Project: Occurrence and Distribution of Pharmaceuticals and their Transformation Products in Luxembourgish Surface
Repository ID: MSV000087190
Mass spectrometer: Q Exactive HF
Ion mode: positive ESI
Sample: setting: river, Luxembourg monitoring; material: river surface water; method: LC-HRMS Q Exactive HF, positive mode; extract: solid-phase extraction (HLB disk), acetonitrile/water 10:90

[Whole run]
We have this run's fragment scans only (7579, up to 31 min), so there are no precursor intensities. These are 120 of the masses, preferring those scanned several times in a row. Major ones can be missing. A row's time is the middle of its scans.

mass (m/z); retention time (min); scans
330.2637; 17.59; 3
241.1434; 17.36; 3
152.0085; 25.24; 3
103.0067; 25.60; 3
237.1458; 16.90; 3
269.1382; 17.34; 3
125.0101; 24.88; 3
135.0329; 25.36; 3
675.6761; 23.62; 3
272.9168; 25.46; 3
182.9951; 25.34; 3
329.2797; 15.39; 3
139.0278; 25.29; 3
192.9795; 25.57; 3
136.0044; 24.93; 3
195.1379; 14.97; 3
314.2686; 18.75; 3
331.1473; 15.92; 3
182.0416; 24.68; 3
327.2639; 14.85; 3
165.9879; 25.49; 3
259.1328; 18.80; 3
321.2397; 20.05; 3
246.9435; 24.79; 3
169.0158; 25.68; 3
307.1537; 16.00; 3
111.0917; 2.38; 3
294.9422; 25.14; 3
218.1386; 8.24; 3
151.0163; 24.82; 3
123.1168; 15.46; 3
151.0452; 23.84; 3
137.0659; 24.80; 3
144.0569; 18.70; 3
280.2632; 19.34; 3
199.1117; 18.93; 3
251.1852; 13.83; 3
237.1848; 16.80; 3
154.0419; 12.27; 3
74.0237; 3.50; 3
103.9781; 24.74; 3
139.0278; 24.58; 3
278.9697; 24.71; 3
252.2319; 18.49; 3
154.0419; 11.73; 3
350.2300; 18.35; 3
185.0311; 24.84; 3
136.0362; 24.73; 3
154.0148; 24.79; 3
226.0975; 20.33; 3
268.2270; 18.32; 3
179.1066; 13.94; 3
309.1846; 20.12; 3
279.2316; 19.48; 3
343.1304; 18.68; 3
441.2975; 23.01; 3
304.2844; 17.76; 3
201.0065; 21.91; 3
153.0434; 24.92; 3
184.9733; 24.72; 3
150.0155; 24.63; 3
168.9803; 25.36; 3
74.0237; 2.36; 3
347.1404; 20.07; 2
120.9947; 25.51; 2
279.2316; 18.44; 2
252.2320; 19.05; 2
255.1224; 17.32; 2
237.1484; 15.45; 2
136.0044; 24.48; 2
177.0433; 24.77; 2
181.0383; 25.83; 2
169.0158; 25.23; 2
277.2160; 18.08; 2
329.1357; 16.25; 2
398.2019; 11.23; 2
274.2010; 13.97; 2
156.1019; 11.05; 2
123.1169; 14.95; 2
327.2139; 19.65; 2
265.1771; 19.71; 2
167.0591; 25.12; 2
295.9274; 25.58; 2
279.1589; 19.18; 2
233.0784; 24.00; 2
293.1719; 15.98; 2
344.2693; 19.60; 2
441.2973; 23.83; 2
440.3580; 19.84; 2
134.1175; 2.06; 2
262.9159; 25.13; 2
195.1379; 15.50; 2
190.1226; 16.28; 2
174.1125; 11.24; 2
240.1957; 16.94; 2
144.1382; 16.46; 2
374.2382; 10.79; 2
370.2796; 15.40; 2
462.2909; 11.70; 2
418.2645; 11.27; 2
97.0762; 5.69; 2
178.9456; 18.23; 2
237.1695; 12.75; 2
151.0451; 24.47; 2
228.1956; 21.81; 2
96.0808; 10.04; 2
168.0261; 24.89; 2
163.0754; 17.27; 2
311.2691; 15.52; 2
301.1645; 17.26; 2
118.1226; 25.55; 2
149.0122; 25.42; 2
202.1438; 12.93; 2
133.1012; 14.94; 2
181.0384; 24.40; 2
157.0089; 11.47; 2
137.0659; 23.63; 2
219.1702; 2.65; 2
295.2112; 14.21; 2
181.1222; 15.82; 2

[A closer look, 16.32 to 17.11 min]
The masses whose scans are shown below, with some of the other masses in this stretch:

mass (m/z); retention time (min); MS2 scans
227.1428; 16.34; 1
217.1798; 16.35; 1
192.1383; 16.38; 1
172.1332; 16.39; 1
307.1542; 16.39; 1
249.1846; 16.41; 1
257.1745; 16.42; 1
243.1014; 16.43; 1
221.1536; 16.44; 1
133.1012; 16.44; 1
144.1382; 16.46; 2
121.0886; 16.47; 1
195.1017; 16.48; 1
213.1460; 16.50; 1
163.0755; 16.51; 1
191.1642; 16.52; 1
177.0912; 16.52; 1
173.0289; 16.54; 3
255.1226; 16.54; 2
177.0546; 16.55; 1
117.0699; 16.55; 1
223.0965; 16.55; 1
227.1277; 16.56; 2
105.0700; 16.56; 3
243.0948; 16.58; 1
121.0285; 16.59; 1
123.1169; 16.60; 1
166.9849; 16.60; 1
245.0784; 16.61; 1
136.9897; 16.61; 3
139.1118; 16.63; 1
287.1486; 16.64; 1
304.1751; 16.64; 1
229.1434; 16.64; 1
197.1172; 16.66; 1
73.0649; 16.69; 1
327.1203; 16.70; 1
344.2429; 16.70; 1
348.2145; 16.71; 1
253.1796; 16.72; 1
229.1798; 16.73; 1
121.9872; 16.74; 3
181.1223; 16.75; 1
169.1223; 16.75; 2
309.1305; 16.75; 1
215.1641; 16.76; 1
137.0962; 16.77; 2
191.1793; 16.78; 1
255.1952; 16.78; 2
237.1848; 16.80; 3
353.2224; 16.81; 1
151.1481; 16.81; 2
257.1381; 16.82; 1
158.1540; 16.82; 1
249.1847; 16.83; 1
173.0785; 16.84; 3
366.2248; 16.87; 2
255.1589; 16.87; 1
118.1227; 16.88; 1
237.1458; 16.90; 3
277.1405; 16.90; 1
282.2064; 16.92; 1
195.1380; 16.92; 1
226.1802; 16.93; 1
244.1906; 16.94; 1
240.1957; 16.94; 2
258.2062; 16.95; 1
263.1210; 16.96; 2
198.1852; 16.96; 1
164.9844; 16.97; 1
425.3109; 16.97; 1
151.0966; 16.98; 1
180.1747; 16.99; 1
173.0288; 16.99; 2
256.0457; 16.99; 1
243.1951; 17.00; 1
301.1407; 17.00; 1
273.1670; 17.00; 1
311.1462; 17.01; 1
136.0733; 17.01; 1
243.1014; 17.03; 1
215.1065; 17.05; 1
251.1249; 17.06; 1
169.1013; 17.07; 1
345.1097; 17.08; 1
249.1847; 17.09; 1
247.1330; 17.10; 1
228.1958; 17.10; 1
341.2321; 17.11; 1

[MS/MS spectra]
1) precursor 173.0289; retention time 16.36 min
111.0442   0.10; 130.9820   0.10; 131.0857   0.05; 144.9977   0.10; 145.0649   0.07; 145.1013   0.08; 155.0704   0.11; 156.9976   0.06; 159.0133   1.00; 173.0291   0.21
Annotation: Mass differences fit C2H4 to 144.9977, C3H6 to 130.9820.

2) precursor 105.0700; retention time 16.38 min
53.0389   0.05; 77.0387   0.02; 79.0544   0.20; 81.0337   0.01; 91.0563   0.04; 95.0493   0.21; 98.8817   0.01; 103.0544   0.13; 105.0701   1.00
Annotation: Mass differences fit C2H4 to 77.0387. Assigned product ions: 79.0544 C6H7+, 77.0387 C6H5+, 53.0389 C4H5+. Ion formula C8H9+; adduct and structure open.

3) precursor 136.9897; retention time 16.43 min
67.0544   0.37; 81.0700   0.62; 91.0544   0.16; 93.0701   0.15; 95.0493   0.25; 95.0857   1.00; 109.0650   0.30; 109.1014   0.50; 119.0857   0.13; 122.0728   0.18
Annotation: Not annotated.

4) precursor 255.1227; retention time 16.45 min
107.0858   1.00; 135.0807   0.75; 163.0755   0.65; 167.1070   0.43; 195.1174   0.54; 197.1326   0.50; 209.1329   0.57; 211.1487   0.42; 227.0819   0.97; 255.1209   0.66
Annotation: Tentative composition C13H19O5+. This scan alone may not settle the call.

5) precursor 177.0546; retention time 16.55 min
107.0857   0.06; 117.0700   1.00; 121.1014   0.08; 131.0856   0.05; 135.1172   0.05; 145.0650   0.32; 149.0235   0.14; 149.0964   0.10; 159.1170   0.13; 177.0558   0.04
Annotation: Mass differences fit C2H4 to 149.0235. Tentative composition C10H9O3+.

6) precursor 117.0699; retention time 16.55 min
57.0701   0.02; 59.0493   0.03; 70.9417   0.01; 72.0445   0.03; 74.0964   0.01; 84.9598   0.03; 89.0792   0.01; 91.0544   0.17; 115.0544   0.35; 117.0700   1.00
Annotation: Ion formula C9H9+; adduct and structure open.

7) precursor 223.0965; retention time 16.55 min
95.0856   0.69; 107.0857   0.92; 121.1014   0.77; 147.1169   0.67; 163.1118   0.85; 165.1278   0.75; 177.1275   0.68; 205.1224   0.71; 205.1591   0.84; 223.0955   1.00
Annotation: Likely formula C12H14O4 ([M+H]+, ion C12H15O4+). This scan alone may not settle the call.
Candidates for C12H14O4 [M+H]+, with the chance of each:
Diethyl phthalate, CCOC(=O)c1ccccc1C(=O)OCC, p=0.06
2,2-diethoxy-1-benzofuran-3-one, CCOC1(OCC)Oc2ccccc2C1=O, p=0.04
Monobutyl phthalate, CCCCOC(=O)c1ccccc1C(=O)O, p=0.04
not listed, p=0.86

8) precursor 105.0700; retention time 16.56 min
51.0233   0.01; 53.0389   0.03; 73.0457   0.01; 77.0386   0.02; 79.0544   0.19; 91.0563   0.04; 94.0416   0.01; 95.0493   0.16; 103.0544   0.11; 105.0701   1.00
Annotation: Fragment formulas: 79.0544 C6H7+, 77.0386 C6H5+, 53.0389 C4H5+. Ion formula C8H9+; adduct and structure open.

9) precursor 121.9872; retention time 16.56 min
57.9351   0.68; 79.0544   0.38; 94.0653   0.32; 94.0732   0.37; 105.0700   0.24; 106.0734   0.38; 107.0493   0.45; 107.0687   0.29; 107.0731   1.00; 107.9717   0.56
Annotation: No annotation.

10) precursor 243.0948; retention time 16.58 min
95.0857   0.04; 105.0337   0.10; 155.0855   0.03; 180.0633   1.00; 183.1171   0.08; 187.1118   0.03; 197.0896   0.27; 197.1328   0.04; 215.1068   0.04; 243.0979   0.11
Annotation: Mass differences fit CH2O2 to 197.0896. [M+H]+ of C8H13F3N2O3; best candidate, uncertain: N(6)-trifluoroacetyl-lysine, NC(CCCCNC(=O)C(F)(F)F)C(=O)O.
Candidates for C8H13F3N2O3 [M+H]+, with the chance of each:
N(6)-trifluoroacetyl-lysine, NC(CCCCNC(=O)C(F)(F)F)C(=O)O, p=0.59
not listed, p=0.41

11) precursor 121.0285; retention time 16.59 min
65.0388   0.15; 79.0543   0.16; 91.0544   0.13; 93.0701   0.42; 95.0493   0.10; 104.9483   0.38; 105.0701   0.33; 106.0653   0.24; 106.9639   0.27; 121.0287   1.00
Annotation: Ion formula C7H5O2+; adduct and structure open.

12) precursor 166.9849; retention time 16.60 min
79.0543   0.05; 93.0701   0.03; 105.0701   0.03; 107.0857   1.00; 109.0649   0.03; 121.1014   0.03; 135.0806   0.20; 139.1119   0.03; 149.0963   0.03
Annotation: Unknown.

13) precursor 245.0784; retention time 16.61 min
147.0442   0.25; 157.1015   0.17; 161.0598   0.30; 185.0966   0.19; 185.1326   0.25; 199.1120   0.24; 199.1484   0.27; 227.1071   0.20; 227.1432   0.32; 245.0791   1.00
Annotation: Appears at about the same time as scan 7, and together they fit one molecule, C12H14O4, as [M+H]+ there and [M+Na]+ here. That would make the ion C12H14NaO4+.

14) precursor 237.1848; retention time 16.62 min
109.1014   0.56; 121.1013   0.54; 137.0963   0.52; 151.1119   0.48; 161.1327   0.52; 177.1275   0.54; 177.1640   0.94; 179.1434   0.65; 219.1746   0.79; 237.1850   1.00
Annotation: Fragments: 219.1746 C15H23O+, 177.1640 C13H21+. Ion formula C15H25O2+; adduct and structure open. Class: Prenol lipids.

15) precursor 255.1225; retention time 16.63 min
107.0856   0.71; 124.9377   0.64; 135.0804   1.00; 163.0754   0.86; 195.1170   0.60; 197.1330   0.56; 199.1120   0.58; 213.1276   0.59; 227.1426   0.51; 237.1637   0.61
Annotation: Assigned ions: 163.0754 C10H11O2+, 135.0804 C9H11O+. Tentative composition C13H19O5+.

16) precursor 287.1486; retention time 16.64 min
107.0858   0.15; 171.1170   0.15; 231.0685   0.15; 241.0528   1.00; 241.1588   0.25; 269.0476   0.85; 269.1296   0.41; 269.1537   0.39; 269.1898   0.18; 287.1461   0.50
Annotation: Mass differences fit C6H12O6 to 107.0858. Tentative composition C14H23O6+. This ion alone may not settle the call.

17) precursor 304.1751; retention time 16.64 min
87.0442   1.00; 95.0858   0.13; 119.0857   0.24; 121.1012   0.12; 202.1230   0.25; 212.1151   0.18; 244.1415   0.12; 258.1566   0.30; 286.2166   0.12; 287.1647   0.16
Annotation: Peaks explained: 202.1230 C13H16NO+, 119.0857 C9H11+, 87.0442 C4H7O2+. Tentative composition C14H26NO6+.

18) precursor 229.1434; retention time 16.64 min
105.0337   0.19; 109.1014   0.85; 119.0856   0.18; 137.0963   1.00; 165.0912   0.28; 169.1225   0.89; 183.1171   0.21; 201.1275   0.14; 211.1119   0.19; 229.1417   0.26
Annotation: Peaks explained: 169.1225 C10H17O2+, 137.0963 C9H13O+. Likely formula C12H20O4 ([M+H]+, ion C12H21O4+).

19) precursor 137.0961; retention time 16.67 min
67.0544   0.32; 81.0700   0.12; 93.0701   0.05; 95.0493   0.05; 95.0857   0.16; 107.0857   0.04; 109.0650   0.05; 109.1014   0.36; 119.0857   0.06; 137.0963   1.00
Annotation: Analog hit: FA 9:2 | [M+H]+ | delta -18.0106 | -H2O. (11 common, 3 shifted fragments) Ion formula C9H13O+. Most simply water lost: an anhydro form, or an in-source dehydration ion of the same compound, position undetermined. The link is tentative.

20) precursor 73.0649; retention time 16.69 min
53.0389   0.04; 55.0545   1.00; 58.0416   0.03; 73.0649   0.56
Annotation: Mass differences fit H2O to 55.0545. Likely formula C4H8O ([M+H]+, ion C4H9O+). Class: Organooxygen compounds.
Candidates for C4H8O [M+H]+, with the chance of each:
Butanone, CCC(C)=O, p=0.47
2-methylpropanal, CC(C)C=O, p=0.11
not listed, p=0.42

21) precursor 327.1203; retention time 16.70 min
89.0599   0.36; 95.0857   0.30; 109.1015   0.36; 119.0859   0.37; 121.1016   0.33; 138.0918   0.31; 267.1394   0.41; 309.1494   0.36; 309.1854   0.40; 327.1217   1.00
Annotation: Peaks explained: 121.1016 C9H13+, 119.0859 C9H11+, 109.1015 C8H13+, 95.0857 C7H11+. Tentative composition C17H20NaO5+.

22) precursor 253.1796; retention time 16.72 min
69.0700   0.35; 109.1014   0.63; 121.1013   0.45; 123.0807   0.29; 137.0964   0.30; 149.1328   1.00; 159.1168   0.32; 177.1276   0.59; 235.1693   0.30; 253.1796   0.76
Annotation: Fragment formulas: 177.1276 C12H17O+, 149.1328 C11H17+, 121.1013 C9H13+, 109.1014 C8H13+. Ion formula C15H25O3+; adduct and structure open.

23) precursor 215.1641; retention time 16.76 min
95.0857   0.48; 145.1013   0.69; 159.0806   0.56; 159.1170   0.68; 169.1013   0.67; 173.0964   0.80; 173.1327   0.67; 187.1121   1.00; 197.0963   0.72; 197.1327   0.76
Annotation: Tentative composition C12H23O3+. This spectrum alone may not be enough to confirm it.

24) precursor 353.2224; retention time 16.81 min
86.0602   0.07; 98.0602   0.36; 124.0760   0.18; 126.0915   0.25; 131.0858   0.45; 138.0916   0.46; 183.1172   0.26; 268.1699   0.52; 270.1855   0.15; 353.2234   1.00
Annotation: Ion formula C22H29N2O2+; adduct and structure open.

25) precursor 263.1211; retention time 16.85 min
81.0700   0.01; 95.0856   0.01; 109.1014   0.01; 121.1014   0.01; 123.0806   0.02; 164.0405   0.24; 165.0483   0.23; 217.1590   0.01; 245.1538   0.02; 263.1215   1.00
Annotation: Formula only (level 4): ion C14H19N2OS+; adduct uncertain.

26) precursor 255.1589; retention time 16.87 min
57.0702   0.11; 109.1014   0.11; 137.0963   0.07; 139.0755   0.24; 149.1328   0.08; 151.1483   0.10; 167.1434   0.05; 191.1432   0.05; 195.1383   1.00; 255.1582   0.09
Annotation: Assigned ions: 195.1383 C12H19O2+, 139.0755 C8H11O2+, 109.1014 C8H13+, 57.0702 C4H9+. Ion formula C14H23O4+; adduct and structure open.

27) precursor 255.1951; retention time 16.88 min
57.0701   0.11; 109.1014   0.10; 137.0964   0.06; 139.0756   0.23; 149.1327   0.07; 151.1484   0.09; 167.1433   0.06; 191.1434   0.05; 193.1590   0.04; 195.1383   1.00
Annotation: Fragment formulas: 195.1383 C12H19O2+, 139.0756 C8H11O2+, 109.1014 C8H13+, 57.0701 C4H9+. Likely formula C15H26O3 ([M+H]+, ion C15H27O3+).

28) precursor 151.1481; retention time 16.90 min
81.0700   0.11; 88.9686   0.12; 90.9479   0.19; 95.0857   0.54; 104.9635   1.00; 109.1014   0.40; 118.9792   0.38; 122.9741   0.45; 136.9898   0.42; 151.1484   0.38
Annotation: Mass differences fit C3H6 to 109.1014, C4H8 to 95.0857. Ion formula C11H19+; adduct and structure open. This ion alone may not settle the call. Some main peaks are unassigned, so the spectrum may be mixed.

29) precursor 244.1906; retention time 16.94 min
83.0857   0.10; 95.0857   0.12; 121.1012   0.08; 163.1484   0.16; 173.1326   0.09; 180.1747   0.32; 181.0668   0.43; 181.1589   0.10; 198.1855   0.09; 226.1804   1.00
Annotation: Mass differences fit H2O to 226.1804, CH2O2 + H2O to 180.1747. Assigned product ions: 226.1804 C13H24NO2+, 180.1747 C12H22N+, 163.1484 C12H19+. Likely formula C13H25NO3 ([M+H]+, ion C13H26NO3+).

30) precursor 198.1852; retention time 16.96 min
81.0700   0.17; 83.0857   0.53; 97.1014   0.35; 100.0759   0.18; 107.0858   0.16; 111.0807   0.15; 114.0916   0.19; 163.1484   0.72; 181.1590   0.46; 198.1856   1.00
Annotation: Peaks explained: 181.1590 C12H21O+, 163.1484 C12H19+, 114.0916 C6H12NO+, 100.0759 C5H10NO+, 97.1014 C7H13+, 83.0857 C6H11+. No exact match. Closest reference: 12-Hydroxy lauric acid, O=C(O)CCCCCCCCCCCO ([M+H-H2O]+ 199.1693), shifted by -0.9840 (+HN -O). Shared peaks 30, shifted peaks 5. Ion formula C12H24NO+. Most simply O replaced by NH (such as acid to amide), position undetermined.

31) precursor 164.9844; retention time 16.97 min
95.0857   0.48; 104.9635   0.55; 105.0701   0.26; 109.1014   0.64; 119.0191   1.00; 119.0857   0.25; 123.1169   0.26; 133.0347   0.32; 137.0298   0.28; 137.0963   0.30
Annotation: Reads as iron adduct ion (FeC3H9O4+). This scan alone may not settle the call.

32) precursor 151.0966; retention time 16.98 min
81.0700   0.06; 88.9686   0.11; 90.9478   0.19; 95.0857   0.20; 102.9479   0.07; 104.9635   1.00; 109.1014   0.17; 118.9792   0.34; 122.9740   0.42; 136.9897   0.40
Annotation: Likely formula C6H14O4 ([M+H]+, ion C6H15O4+). Some main peaks are unassigned, so the spectrum may be mixed.

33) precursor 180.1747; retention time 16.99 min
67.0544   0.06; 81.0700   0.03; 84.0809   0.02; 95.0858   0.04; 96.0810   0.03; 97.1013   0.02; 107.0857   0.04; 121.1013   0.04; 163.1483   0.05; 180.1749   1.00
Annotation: Assigned ions: 163.1483 C12H19+, 121.1013 C9H13+, 67.0544 C5H7+. Ion formula C12H22N+; adduct and structure open. Possibly formed in the source.

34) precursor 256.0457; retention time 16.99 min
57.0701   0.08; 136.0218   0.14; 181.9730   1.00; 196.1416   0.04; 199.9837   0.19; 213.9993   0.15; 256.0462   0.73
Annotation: Assigned ions: 213.9993 C8H8NO2S2+, 199.9837 C7H6NO2S2+, 181.9730 C7H4NOS2+, 136.0218 C7H6NS+, 57.0701 C4H9+. Likely formula C11H13NO2S2 ([M+H]+, ion C11H14NO2S2+). Class: Benzothiazoles.
Candidates for C11H13NO2S2 [M+H]+, with the chance of each:
2-tert-butylsulfonyl-1,3-benzothiazole, CC(C)(C)S(=O)(=O)c1nc2ccccc2s1, p=0.06
2-butylsulfonyl-1,3-benzothiazole, CCCCS(=O)(=O)c1nc2ccccc2s1, p=0.05
CCC(C)S(=O)(=O)c1nc2ccccc2s1 (in silico), p=0.03
not listed, p=0.86

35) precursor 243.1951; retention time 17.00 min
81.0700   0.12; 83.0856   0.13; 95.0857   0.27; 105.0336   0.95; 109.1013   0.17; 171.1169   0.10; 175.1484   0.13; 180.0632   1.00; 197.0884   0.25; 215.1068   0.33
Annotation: Ion formula C14H27O3+; adduct and structure open. This scan alone may not settle the call.

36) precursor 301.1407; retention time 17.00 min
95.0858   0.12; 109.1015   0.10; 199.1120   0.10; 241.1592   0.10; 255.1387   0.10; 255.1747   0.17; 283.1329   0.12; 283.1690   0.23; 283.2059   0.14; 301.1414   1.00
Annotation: Fragment formulas: 199.1120 C14H15O+, 95.0858 C7H11+. Likely formula C16H22O4 ([M+Na]+, ion C16H22NaO4+).

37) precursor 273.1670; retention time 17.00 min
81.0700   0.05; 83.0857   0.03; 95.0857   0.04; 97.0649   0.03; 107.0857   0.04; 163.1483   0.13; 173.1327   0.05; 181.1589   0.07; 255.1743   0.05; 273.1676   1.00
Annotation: Low-mass fragments fit 173.1327 C13H17+, 163.1483 C12H19+, 107.0857 C8H11+, 95.0857 C7H11+, 81.0700 C6H9+.

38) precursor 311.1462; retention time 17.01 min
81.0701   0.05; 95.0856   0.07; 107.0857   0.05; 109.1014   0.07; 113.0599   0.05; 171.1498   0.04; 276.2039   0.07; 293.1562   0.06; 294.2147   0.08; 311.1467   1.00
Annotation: Tentative composition C14H24NaO6+. This spectrum alone may not be enough to confirm it.

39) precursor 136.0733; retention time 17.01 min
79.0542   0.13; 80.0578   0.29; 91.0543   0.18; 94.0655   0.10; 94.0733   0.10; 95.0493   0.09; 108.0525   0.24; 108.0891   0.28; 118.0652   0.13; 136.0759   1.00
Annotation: Low-mass fragments fit 94.0655 C6H8N+.

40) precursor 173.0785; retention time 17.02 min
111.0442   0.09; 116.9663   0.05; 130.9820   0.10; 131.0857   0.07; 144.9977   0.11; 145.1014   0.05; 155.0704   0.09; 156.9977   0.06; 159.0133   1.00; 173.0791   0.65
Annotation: Tentative composition C6H14NaO4+. This ion alone may not settle the call.

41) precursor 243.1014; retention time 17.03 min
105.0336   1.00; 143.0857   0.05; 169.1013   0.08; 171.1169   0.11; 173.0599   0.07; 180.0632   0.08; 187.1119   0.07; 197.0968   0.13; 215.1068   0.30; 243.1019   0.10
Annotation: Ion formula C15H15O3+; adduct and structure open.

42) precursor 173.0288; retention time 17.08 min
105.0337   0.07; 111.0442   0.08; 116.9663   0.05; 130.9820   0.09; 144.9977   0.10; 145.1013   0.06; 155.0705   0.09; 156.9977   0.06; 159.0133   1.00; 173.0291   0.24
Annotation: Low-mass fragments fit 111.0442 C6H7O2+.

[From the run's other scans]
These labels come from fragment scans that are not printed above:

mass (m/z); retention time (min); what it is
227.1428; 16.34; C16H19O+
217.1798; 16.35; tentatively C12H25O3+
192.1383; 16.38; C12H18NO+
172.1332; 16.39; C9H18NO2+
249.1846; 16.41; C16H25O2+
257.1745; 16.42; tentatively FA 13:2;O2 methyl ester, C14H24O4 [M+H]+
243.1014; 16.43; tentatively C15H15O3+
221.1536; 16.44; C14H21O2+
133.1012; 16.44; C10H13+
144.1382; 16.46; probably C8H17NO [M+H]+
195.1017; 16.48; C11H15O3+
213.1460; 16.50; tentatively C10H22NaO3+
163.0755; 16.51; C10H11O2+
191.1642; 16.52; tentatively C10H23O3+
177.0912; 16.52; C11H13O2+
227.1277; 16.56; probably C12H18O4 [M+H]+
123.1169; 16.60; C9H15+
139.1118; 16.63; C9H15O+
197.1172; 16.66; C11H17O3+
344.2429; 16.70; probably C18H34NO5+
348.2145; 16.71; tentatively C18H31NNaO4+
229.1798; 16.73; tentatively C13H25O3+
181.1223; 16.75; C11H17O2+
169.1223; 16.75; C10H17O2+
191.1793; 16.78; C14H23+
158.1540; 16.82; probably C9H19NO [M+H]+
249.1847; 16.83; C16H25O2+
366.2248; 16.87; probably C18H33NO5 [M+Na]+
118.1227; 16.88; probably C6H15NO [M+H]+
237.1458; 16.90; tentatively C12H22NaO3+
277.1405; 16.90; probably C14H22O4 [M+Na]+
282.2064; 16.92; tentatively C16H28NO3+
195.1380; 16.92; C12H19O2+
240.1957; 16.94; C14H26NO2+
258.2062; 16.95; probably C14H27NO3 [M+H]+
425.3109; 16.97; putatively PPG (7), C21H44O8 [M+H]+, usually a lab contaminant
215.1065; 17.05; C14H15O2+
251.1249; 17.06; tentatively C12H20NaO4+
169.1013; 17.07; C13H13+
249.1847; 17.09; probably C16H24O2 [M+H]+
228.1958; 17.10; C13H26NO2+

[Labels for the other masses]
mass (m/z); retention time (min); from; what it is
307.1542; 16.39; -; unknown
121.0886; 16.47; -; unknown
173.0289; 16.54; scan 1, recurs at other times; unknown (perhaps background, or a peak's tail)
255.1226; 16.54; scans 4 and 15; tentatively C13H19O5+
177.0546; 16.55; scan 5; tentatively C10H9O3+
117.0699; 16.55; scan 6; probably C9H9+
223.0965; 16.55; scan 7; probably C12H14O4 [M+H]+
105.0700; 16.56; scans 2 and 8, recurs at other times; probably C8H9+ (perhaps background, or a peak's tail)
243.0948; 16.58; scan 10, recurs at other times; tentatively N(6)-trifluoroacetyl-lysine, C8H13F3N2O3 [M+H]+ (perhaps background, or a peak's tail)
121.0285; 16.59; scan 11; probably C7H5O2+
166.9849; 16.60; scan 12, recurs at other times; unknown (perhaps background, or a peak's tail)
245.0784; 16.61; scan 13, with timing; probably [M+Na]+ of the molecule that gives 223.0965 (C12H14O4)
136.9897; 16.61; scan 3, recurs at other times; unknown (perhaps background, or a peak's tail)
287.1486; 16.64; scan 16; tentatively C14H23O6+
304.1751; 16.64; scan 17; tentatively C14H26NO6+
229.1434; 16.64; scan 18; probably C12H20O4 [M+H]+
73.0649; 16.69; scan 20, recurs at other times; probably C4H8O [M+H]+ (perhaps background, or a peak's tail)
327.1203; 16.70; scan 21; tentatively C17H20NaO5+
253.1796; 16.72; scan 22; C15H25O3+
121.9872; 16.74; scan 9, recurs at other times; unknown (perhaps background, or a peak's tail)
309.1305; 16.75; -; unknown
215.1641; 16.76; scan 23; tentatively C12H23O3+
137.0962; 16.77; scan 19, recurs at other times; C9H13O+ (perhaps background, or a peak's tail)
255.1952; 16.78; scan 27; probably C15H26O3 [M+H]+
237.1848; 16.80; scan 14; C15H25O2+
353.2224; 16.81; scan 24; C22H29N2O2+
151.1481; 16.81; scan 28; probably C11H19+ (the spectrum may be mixed)
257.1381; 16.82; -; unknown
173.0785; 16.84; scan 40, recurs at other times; tentatively C6H14NaO4+ (perhaps background, or a peak's tail)
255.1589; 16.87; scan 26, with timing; probably [M+H]+ of the molecule that gives 277.1405 (C14H22O4)
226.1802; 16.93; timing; probably [M+H-H2O]+ of the molecule that gives 244.1906 (C13H25NO3)
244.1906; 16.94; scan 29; probably C13H25NO3 [M+H]+
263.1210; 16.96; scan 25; C14H19N2OS+
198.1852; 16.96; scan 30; C12H24NO+
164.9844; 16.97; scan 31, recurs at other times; probably an iron adduct ion (perhaps background, or a peak's tail)
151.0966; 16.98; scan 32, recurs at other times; probably C6H14O4 [M+H]+ (the spectrum may be mixed) (perhaps background, or a peak's tail)
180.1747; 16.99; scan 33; C12H22N+
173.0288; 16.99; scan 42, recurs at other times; unknown (perhaps background, or a peak's tail)
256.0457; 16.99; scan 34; probably C11H13NO2S2 [M+H]+
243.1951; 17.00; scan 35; probably C14H27O3+
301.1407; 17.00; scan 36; probably C16H22O4 [M+Na]+
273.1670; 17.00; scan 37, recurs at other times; unknown (perhaps background, or a peak's tail)
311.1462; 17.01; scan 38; tentatively C14H24NaO6+
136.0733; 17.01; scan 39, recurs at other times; unknown (perhaps background, or a peak's tail)
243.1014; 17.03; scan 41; C15H15O3+
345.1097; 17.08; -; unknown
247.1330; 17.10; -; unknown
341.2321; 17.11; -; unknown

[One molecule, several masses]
- At 16.55 min, 2 masses probably come from one molecule, C12H14O4: 223.0965 [M+H]+ and 245.0784 [M+Na]+.
- At 16.90 min, 2 masses probably come from one molecule, C14H22O4: 277.1405 [M+Na]+ and 255.1589 [M+H]+.
- At 16.94 min, 2 masses probably come from one molecule, C13H25NO3: 244.1906 [M+H]+ and 226.1802 [M+H-H2O]+.